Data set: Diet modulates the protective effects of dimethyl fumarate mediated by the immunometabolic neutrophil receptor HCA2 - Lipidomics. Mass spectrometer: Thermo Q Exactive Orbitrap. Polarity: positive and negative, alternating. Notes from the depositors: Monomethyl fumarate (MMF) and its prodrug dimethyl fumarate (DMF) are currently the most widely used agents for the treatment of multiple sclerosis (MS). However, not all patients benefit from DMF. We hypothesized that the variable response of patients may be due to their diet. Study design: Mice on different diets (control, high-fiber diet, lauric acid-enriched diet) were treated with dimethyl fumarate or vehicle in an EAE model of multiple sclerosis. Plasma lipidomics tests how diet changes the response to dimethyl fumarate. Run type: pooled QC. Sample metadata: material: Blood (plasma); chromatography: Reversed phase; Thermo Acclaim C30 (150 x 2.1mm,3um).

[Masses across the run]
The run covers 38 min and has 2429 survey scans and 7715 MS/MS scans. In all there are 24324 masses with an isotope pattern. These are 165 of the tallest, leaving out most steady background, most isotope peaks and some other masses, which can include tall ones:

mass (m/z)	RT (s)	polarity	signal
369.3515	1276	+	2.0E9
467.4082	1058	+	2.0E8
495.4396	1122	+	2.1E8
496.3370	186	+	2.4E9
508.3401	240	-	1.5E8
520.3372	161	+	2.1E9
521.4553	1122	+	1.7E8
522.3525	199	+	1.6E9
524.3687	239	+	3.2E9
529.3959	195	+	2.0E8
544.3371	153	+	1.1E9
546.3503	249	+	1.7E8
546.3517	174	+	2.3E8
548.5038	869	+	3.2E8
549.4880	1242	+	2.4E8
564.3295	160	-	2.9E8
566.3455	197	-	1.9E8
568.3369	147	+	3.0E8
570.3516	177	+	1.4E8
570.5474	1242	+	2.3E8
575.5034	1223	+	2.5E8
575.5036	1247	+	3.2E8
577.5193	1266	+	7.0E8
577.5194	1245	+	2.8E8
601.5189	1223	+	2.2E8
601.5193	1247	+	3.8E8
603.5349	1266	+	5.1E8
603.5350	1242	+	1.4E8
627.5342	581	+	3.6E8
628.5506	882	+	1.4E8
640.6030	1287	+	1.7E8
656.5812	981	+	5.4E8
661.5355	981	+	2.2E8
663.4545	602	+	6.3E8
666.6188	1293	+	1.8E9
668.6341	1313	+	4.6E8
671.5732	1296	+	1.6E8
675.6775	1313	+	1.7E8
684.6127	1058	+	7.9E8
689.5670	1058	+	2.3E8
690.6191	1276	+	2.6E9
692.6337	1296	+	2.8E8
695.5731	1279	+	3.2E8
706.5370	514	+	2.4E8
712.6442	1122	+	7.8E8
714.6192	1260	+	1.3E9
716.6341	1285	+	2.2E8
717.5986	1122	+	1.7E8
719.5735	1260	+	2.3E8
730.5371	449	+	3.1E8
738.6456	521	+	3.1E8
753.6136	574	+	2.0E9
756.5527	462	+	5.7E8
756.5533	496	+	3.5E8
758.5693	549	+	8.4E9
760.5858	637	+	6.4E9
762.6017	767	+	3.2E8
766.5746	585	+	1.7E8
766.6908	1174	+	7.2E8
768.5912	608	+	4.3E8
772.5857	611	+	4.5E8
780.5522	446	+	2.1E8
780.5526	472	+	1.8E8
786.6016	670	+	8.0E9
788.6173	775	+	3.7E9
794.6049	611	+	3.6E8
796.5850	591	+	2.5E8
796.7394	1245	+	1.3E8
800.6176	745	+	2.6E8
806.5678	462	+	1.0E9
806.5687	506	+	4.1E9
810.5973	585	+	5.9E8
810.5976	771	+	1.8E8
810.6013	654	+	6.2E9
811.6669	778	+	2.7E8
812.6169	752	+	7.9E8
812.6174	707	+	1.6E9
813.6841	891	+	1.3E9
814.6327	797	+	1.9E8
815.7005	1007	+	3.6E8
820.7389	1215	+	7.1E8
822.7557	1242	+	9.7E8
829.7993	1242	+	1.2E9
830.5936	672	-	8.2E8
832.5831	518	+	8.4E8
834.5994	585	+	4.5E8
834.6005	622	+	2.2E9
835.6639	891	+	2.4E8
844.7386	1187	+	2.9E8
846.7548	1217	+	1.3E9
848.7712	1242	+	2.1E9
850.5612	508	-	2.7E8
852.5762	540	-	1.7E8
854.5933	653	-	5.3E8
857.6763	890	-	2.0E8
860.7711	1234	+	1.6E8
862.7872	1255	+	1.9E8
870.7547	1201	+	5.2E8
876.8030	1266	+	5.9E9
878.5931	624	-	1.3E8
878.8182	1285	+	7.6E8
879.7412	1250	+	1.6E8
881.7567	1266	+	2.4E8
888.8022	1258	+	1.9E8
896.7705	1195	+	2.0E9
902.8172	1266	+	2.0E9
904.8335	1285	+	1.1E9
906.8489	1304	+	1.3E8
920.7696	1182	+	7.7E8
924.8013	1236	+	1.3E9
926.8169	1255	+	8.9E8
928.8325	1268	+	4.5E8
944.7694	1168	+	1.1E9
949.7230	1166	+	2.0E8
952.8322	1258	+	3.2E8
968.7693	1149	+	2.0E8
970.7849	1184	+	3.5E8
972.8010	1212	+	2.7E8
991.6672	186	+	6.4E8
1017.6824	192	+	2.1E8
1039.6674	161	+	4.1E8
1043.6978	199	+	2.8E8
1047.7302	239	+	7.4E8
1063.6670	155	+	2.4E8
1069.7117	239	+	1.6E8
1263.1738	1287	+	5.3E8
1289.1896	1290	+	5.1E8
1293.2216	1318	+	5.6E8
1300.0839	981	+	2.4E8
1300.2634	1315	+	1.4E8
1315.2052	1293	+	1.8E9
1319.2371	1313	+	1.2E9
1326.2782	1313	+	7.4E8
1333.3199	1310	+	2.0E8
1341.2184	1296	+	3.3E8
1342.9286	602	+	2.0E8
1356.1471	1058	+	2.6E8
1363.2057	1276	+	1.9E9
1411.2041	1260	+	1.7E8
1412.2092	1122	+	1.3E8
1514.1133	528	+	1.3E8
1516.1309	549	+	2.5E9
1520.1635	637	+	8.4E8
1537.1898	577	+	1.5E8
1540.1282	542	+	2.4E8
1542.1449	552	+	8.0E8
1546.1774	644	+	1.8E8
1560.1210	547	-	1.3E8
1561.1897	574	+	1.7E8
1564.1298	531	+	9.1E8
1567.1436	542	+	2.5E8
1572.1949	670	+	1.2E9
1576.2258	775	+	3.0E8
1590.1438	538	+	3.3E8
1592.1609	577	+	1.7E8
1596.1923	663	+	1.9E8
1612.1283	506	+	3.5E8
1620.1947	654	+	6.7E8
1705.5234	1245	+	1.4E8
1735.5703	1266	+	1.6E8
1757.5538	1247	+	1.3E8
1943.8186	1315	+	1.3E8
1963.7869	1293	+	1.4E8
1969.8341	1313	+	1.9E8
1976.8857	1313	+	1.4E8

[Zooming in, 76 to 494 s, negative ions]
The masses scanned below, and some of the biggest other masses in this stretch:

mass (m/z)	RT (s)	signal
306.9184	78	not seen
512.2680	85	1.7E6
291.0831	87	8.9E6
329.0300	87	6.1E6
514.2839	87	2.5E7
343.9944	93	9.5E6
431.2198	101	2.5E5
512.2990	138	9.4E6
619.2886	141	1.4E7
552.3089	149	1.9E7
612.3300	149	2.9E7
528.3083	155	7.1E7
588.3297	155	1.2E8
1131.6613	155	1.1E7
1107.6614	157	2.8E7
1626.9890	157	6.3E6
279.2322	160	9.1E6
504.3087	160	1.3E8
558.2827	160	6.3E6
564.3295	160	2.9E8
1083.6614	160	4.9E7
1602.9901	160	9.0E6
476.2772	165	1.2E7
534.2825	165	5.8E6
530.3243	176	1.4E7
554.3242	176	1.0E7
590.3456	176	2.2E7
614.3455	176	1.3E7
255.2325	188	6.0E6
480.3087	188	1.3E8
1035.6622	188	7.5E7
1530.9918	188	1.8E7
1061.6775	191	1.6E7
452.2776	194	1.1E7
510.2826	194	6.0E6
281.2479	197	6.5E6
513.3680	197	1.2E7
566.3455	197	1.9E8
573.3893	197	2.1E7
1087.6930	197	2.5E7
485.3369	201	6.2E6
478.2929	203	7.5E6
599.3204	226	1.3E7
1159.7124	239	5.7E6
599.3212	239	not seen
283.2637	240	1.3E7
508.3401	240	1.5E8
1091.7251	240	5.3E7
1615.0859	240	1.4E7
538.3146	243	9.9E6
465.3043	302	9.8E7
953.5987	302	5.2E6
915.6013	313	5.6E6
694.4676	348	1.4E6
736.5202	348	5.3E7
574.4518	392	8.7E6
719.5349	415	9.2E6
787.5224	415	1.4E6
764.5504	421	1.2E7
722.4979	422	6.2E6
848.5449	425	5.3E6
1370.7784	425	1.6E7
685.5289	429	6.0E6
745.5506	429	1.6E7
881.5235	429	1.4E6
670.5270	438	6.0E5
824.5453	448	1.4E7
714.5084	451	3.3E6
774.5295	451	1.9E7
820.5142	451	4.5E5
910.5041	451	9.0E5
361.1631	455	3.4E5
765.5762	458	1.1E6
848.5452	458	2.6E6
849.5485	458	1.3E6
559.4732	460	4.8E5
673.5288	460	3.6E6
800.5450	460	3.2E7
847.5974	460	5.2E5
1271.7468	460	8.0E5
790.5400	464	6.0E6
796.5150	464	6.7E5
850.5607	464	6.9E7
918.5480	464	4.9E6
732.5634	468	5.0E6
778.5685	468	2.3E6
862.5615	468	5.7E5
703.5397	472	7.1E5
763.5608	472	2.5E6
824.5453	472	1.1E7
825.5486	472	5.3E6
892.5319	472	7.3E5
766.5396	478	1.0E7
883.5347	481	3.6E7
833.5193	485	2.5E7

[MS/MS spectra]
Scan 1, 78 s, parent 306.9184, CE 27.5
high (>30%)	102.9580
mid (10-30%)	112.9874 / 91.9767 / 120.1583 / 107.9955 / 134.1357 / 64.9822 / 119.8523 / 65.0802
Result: Reads as inorganic or metal-containing ion.

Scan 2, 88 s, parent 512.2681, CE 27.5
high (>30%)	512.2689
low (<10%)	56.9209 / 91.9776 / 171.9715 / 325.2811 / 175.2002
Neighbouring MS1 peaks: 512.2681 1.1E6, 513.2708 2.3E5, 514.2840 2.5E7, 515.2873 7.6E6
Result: Tentative composition C26H42NO7S-.

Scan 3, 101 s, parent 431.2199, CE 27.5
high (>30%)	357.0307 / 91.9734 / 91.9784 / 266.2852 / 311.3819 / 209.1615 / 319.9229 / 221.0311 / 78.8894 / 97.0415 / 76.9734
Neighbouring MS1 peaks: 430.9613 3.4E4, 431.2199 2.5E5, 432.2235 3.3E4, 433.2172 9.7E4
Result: The ion is C22H36ClO6-. Another ion of the same compound would help confirm this. Some main peaks are unassigned, so the spectrum may be mixed.

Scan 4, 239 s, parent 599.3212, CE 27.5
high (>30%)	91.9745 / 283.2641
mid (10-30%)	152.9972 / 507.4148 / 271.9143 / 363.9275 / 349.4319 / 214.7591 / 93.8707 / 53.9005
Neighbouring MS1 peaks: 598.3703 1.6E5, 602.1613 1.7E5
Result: Tentatively the lipid LPI 18:0 (C27H53O12P, [M-H]-).

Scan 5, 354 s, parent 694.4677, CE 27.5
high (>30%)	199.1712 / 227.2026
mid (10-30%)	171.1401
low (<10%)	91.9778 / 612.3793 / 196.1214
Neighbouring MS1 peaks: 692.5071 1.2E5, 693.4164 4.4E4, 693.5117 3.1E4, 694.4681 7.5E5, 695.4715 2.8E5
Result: Ion C35H69NO10P-, likely [M+HCOO]- of C34H68NO8P; structure open. Likely class: Glycerophospholipids.

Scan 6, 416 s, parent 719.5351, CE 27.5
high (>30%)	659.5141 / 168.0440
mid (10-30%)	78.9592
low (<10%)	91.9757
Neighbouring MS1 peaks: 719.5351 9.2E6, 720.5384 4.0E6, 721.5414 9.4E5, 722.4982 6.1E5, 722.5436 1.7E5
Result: Losses from the precursor: C2H4O2 to 659.5141. Probably SM 32:1;O2, C37H75N2O6P, as [M+HCOO]-.

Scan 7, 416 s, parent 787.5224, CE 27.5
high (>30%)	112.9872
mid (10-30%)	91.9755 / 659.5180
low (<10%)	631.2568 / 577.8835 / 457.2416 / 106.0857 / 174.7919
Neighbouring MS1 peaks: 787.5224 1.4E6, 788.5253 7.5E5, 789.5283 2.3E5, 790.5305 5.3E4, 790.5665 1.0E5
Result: Appears at about the same time as scan 6, and the two masses fit one molecule, C37H75N2O6P, as [M+HCOO]- there and [M+HCOO+HCOONa]- here. So this ion is probably C39H77N2NaO10P-.

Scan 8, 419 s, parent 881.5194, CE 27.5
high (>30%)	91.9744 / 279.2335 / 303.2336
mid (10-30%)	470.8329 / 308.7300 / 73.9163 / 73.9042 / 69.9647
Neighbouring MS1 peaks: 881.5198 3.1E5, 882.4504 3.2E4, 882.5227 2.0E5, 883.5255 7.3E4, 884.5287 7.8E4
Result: Ion C47H78O13P-, likely [M-H]- of C47H79O13P; structure open. Likely class: Glycerophospholipids.

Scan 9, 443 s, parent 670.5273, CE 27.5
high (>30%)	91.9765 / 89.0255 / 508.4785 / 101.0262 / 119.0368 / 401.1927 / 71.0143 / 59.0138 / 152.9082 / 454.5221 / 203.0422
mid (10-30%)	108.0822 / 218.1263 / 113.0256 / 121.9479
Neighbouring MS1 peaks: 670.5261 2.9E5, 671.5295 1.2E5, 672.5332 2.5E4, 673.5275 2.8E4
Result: [M-H]- of HexCer 32:1;O2, C38H73NO8.

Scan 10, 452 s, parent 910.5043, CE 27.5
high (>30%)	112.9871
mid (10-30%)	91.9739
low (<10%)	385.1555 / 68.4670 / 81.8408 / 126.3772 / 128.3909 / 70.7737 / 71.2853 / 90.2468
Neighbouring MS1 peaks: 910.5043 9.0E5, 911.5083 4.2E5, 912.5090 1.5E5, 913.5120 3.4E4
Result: Tentatively the lipid PE 38:5;O2 (C43H76NO10P, [M+CF3COO]-). Another ion of the same compound would help confirm this.

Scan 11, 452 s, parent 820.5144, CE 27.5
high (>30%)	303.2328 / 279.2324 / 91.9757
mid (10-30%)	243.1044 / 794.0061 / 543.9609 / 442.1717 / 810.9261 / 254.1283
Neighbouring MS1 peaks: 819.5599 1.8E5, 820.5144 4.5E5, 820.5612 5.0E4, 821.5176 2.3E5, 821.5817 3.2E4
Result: Tentative composition C43H76NNaO10P-. Another ion of the same compound would help confirm this.

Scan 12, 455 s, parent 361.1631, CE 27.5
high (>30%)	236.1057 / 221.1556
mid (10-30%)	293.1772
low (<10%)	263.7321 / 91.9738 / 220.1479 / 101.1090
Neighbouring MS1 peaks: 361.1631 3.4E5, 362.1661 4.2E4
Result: Ion C18H26NaO6-, likely [M-H+HCOONa]- of C17H26O4; structure open. Another ion of the same compound would help confirm this.

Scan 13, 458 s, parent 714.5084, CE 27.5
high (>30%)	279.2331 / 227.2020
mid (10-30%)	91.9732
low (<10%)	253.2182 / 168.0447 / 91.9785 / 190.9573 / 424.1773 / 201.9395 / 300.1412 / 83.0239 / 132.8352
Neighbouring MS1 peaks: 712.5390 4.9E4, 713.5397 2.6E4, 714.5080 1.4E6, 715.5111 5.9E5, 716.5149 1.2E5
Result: Ion C39H73NO8P-, likely [M-H]- of C39H74NO8P; structure open. Likely class: Glycerophospholipids.
Possible structures for C39H74NO8P [M-H]- (probability):
CCCCCC=CCC=CCCCCCCCC(=O)OC(COC(=O)CCCCCCCCCCCCC)COP(=O)(O)OCCN(C)C (0.26)
CCCCCC=CCC=CCCCCCCCC(=O)OCC(COP(=O)(O)OCCN(C)C)OC(=O)CCCCCCCCCCCCC (0.22)
other (0.52)

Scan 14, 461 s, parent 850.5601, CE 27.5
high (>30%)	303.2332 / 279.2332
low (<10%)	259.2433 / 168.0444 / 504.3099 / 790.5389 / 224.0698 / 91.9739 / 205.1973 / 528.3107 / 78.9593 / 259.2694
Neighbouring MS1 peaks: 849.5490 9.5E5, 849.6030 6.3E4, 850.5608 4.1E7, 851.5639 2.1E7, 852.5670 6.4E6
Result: Fragments are those of a phosphatidylcholine. Mass fits PC 18:2_20:4, C46H80NO8P, as [M+HCOO]-. Chain lengths come from the fragments; sn-positions and double-bond positions are open.

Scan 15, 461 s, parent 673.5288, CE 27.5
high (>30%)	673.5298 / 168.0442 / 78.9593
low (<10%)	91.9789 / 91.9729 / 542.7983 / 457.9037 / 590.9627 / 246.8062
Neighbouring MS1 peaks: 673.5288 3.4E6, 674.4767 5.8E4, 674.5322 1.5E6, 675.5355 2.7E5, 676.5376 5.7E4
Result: Ion C37H74N2O6P-, likely [M-H]- of C37H75N2O6P; structure open.

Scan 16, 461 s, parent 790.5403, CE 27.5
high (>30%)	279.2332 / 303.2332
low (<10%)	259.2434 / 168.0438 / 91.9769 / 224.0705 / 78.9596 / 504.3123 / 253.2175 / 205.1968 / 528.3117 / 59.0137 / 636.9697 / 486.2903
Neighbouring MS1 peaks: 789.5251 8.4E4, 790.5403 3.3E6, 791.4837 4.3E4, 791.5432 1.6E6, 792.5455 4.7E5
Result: Ion C45H77NO8P-, likely [M-H]- of C45H78NO8P; structure open. Likely class: Glycerophospholipids.

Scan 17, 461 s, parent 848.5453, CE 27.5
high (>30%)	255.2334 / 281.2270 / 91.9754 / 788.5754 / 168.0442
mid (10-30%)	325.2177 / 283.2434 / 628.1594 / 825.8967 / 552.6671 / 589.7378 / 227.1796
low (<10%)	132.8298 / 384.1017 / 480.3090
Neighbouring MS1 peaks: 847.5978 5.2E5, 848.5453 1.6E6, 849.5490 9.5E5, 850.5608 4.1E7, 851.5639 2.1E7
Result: Probably PC 38:7, C46H78NO8P, as [M+HCOO]-.

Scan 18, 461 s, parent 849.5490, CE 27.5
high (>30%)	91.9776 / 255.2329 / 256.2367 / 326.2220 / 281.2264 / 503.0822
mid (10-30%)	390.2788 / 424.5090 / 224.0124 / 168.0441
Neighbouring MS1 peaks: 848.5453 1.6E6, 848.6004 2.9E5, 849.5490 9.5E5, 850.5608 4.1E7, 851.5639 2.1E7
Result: Tentative composition C47H79NO10P-. Likely class: Glycerophospholipids. What was isolated is the M+1 isotope of that ion.

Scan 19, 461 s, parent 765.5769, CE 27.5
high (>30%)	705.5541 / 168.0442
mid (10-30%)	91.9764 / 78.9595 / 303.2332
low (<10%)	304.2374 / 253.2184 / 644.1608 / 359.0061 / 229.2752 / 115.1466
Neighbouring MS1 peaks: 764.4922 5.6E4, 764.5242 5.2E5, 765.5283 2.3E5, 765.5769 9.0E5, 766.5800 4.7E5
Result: Probably SM 34:0;O3, C39H81N2O7P, as [M+HCOO]-.

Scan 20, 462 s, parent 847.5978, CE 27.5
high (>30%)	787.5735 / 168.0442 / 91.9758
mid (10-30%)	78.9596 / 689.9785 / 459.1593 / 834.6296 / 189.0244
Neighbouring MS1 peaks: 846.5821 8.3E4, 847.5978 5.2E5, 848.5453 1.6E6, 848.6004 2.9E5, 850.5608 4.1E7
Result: Probably SM 42:7;O2, C47H83N2O6P, as [M+HCOO]-.

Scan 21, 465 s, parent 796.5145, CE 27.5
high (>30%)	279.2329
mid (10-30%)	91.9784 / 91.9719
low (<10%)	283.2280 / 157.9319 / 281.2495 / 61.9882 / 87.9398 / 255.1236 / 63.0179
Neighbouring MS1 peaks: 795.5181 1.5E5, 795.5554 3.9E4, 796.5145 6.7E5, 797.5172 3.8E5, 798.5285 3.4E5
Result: Tentative composition C43H75NO10P-. Likely class: Glycerophospholipids.
Possible structures for C42H74NO8P [M+HCOO]- (probability):
PE-NMe(18:3(6Z,9Z,12Z)/18:2(9Z,12Z)), CCCCCC=CCC=CCC=CCCCCC(=O)OCC(COP(=O)(O)OCCNC)OC(=O)CCCCCCCC=CCC=CCCCCC (0.06)
other (0.94)

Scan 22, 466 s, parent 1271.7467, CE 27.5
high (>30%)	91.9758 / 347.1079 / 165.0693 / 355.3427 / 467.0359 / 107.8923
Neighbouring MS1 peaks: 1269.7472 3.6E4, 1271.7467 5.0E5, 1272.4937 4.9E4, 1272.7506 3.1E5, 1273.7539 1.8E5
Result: Tentative composition C61H111N2O25-. A better scan would help confirm this.

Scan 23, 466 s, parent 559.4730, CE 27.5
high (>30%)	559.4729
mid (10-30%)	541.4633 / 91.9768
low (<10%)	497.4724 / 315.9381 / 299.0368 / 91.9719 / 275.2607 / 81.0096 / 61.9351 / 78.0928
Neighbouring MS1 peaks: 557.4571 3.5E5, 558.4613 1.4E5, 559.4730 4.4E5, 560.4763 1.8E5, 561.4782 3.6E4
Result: Losses from the precursor: H2O to 541.4633. Tentative composition C36H63O4-.

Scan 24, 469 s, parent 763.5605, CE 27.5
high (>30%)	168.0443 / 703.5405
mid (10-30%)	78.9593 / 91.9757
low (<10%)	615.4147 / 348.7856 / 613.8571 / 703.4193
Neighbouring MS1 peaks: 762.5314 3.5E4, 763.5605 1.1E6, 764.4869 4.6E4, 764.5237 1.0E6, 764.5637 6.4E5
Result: Losses from the precursor: C2H4O2 to 703.5405. Ion C40H80N2O9P-, likely [M+HCOO]- of C39H79N2O7P; structure open.

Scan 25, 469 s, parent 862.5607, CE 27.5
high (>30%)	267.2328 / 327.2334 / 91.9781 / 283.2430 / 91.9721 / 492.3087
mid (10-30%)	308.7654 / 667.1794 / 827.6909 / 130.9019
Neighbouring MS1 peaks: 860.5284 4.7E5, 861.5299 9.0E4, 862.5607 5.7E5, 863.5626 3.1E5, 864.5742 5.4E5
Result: Ion C48H81NO10P-, likely [M+HCOO]- of C47H80NO8P; structure open. Likely class: Glycerophospholipids.

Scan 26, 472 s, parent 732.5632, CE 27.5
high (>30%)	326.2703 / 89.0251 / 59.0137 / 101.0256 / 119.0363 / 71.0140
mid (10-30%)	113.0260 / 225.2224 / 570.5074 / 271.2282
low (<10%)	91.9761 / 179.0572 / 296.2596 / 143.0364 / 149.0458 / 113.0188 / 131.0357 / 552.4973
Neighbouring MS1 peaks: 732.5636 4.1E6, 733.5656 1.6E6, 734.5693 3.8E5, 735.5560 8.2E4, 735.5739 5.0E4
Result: [M-H]- of HexCer 34:0;O4, C40H79NO10.

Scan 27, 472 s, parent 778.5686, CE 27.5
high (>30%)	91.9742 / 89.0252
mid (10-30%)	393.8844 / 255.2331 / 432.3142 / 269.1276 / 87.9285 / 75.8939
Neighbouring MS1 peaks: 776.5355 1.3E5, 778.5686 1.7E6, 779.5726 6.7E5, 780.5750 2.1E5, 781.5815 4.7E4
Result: Elutes with scan 26, and together they fit one molecule, C40H79NO10, as [M-H]- there and [M+HCOO]- here. So this ion is probably C41H80NO12-.

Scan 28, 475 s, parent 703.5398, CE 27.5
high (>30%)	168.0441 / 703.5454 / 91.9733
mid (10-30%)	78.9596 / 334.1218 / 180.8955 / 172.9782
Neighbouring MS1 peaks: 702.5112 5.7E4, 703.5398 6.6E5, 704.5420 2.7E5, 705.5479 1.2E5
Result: Elutes with scan 24, which has this ion among its fragments, so it may be a piece broken off in the ion source. Without that clue: Tentative composition C38H76N2O7P-. Another ion of the same compound would help confirm this.

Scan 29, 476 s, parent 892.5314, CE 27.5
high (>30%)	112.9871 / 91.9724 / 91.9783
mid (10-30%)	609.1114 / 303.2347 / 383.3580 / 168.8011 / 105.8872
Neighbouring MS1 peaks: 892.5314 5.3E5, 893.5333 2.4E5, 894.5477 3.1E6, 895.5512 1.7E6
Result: Tentative composition C46H80NNaO12P-. Another ion of the same compound would help confirm this.

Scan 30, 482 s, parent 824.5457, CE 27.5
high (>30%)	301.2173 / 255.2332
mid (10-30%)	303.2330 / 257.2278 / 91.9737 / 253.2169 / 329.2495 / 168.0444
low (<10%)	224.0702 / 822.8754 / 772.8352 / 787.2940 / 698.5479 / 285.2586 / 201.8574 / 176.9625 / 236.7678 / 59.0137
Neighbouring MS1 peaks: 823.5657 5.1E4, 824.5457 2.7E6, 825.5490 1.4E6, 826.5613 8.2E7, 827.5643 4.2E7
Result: [M+HCOO]- of PC 36:5, C44H78NO8P.

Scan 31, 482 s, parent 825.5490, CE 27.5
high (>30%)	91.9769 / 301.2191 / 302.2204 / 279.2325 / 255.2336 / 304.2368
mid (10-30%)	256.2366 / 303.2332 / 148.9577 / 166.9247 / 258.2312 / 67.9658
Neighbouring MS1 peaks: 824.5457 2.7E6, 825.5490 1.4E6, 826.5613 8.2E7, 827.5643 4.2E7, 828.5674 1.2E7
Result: Tentative composition C45H79NO10P-. What was isolated is the M+1 isotope of that ion.

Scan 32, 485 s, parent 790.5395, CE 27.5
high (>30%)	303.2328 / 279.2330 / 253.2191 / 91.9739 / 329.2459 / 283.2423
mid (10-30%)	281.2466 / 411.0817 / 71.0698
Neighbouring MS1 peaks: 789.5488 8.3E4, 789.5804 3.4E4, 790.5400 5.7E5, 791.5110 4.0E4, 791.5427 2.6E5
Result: Ion C45H77NO8P-, likely [M-H]- of C45H78NO8P; structure open. Likely class: Glycerophospholipids.
Possible structures for C45H78NO8P [M-H]- (probability):
PE-NMe2(20:4(8Z,11Z,14Z,17Z)/18:2(9Z,12Z)), CCC=CCC=CCC=CCC=CCCCCCCC(=O)OCC(COP(=O)(O)OCCN(C)C)OC(=O)CCCCCCCC=CCC=CCCCCC (0.16)
PE-NMe2(18:2(9Z,12Z)/20:4(8Z,11Z,14Z,17Z)), CCC=CCC=CCC=CCC=CCCCCCCC(=O)OC(COC(=O)CCCCCCCC=CCC=CCCCCC)COP(=O)(O)OCCN(C)C (0.16)
other (0.68)

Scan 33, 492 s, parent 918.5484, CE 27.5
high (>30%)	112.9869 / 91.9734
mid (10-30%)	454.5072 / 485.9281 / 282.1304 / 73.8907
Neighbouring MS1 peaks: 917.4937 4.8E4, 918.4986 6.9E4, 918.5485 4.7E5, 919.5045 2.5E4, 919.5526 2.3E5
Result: This mass peaks at the same time as that of scan 14, and together they fit one molecule, C46H80NO8P, as [M+HCOO]- there and [M+HCOO+HCOONa]- here. The ion is then C48H82NNaO12P-.

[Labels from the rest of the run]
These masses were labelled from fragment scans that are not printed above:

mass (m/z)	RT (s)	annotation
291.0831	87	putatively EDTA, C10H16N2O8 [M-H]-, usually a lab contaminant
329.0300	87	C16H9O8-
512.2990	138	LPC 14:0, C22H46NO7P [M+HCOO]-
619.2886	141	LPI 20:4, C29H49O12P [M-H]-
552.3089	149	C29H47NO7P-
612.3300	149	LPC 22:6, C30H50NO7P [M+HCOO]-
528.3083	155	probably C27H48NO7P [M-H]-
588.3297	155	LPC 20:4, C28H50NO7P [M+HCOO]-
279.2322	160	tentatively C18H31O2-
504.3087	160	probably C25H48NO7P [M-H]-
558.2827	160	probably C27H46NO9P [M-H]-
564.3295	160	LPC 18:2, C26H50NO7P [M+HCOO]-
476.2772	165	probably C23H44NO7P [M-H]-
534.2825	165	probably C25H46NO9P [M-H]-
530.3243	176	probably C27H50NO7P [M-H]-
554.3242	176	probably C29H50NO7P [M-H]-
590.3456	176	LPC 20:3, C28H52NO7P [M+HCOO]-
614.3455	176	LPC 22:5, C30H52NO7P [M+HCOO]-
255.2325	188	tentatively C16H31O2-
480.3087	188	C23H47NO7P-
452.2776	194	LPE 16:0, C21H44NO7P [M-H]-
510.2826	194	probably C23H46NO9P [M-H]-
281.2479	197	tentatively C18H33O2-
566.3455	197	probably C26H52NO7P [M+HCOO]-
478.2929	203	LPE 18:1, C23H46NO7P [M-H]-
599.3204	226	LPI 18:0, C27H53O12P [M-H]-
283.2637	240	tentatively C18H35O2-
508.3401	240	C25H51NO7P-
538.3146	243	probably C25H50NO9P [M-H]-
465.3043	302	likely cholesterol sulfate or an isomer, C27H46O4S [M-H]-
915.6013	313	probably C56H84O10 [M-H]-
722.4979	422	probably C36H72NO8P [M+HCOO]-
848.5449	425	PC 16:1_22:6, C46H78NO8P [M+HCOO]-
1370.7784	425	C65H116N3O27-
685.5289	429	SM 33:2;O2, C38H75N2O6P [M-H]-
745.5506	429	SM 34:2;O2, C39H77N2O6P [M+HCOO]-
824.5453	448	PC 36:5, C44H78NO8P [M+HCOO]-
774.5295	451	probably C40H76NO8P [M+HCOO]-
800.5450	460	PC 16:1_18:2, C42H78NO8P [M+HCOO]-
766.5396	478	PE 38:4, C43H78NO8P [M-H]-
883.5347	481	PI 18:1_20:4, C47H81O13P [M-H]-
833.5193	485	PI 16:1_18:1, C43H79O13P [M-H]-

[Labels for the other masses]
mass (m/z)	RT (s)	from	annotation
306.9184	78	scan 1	probably an inorganic or metal-containing ion (not in the survey scan, so doubtful)
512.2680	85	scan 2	tentatively C26H42NO7S-
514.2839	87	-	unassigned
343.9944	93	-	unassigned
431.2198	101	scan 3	probably C22H36ClO6- (the spectrum may be mixed)
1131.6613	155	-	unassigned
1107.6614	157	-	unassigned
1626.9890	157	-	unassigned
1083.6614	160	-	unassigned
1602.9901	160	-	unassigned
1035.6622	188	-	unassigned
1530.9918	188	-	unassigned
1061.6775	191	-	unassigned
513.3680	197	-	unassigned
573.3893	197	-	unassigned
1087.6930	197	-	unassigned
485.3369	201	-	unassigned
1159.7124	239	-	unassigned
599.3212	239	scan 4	tentatively LPI 18:0, C27H53O12P [M-H]- (not in the survey scan, so doubtful)
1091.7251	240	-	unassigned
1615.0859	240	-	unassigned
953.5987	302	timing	probably [2M+Na-2H]- of the molecule that gives 465.3043 (likely cholesterol sulfate or an isomer)
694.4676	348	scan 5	probably C34H68NO8P [M+HCOO]-
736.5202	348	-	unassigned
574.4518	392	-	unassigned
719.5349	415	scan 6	likely SM 32:1;O2, C37H75N2O6P [M+HCOO]-
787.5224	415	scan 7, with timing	probably [M+HCOO+HCOONa]- of the molecule that gives 719.5349 (likely SM 32:1;O2)
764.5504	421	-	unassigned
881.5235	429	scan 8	probably C47H79O13P [M-H]-
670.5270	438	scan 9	HexCer 32:1;O2, C38H73NO8 [M-H]-
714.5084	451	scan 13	probably C39H74NO8P [M-H]-
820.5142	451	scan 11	tentatively C43H76NNaO10P-
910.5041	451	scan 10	tentatively PE 38:5;O2, C43H76NO10P [M+CF3COO]-
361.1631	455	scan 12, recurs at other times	probably C17H26O4 [M-H+HCOONa]- (perhaps background, or a peak's tail)
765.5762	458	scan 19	likely SM 34:0;O3, C39H81N2O7P [M+HCOO]-
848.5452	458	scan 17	likely PC 38:7, C46H78NO8P [M+HCOO]-
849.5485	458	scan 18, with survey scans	probably an isotope peak of 848.5452
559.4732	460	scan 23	tentatively C36H63O4-
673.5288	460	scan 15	probably C37H75N2O6P [M-H]-
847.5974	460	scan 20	likely SM 42:7;O2, C47H83N2O6P [M+HCOO]-
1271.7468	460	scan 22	tentatively C61H111N2O25-
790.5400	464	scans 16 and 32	probably C45H78NO8P [M-H]-
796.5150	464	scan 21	tentatively C43H75NO10P-
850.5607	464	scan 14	PC 18:2_20:4, C46H80NO8P [M+HCOO]-
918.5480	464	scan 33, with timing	probably [M+HCOO+HCOONa]- of the molecule that gives 850.5607 (PC 18:2_20:4)
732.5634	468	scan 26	HexCer 34:0;O4, C40H79NO10 [M-H]-
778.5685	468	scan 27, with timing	probably [M+HCOO]- of the molecule that gives 732.5634 (HexCer 34:0;O4)
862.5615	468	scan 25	probably C47H80NO8P [M+HCOO]-
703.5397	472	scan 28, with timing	C38H76N2O7P-, probably an in-source fragment of the molecule that gives 763.5608 (C39H79N2O7P)
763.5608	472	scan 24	probably C39H79N2O7P [M+HCOO]-
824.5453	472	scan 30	PC 36:5, C44H78NO8P [M+HCOO]-
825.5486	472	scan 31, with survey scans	probably an isotope peak of 824.5453
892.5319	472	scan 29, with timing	probably [M+HCOO+HCOONa]- of the molecule that gives 824.5453 (PC 36:5)

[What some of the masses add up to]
- At 302 s, 2 masses probably come from one molecule, likely cholesterol sulfate or an isomer (C27H46O4S): 465.3043 [M-H]- and 953.5987 [2M+Na-2H]-.
- At 415 s, 2 masses probably come from one molecule, likely SM 32:1;O2 (C37H75N2O6P): 719.5349 [M+HCOO]- and 787.5224 [M+HCOO+HCOONa]-.
- At 464 s, 2 masses probably come from one molecule, PC 18:2_20:4 (C46H80NO8P): 850.5607 [M+HCOO]- and 918.5480 [M+HCOO+HCOONa]-.
- At 468 s, 2 masses probably come from one molecule, HexCer 34:0;O4 (C40H79NO10): 732.5634 [M-H]- and 778.5685 [M+HCOO]-.
- At 472 s, 2 masses probably come from one molecule, PC 36:5 (C44H78NO8P): 824.5453 [M+HCOO]- and 892.5319 [M+HCOO+HCOONa]-.
- At 472 s, 2 masses probably come from one molecule, C39H79N2O7P: 763.5608 [M+HCOO]- and 703.5397 fragment.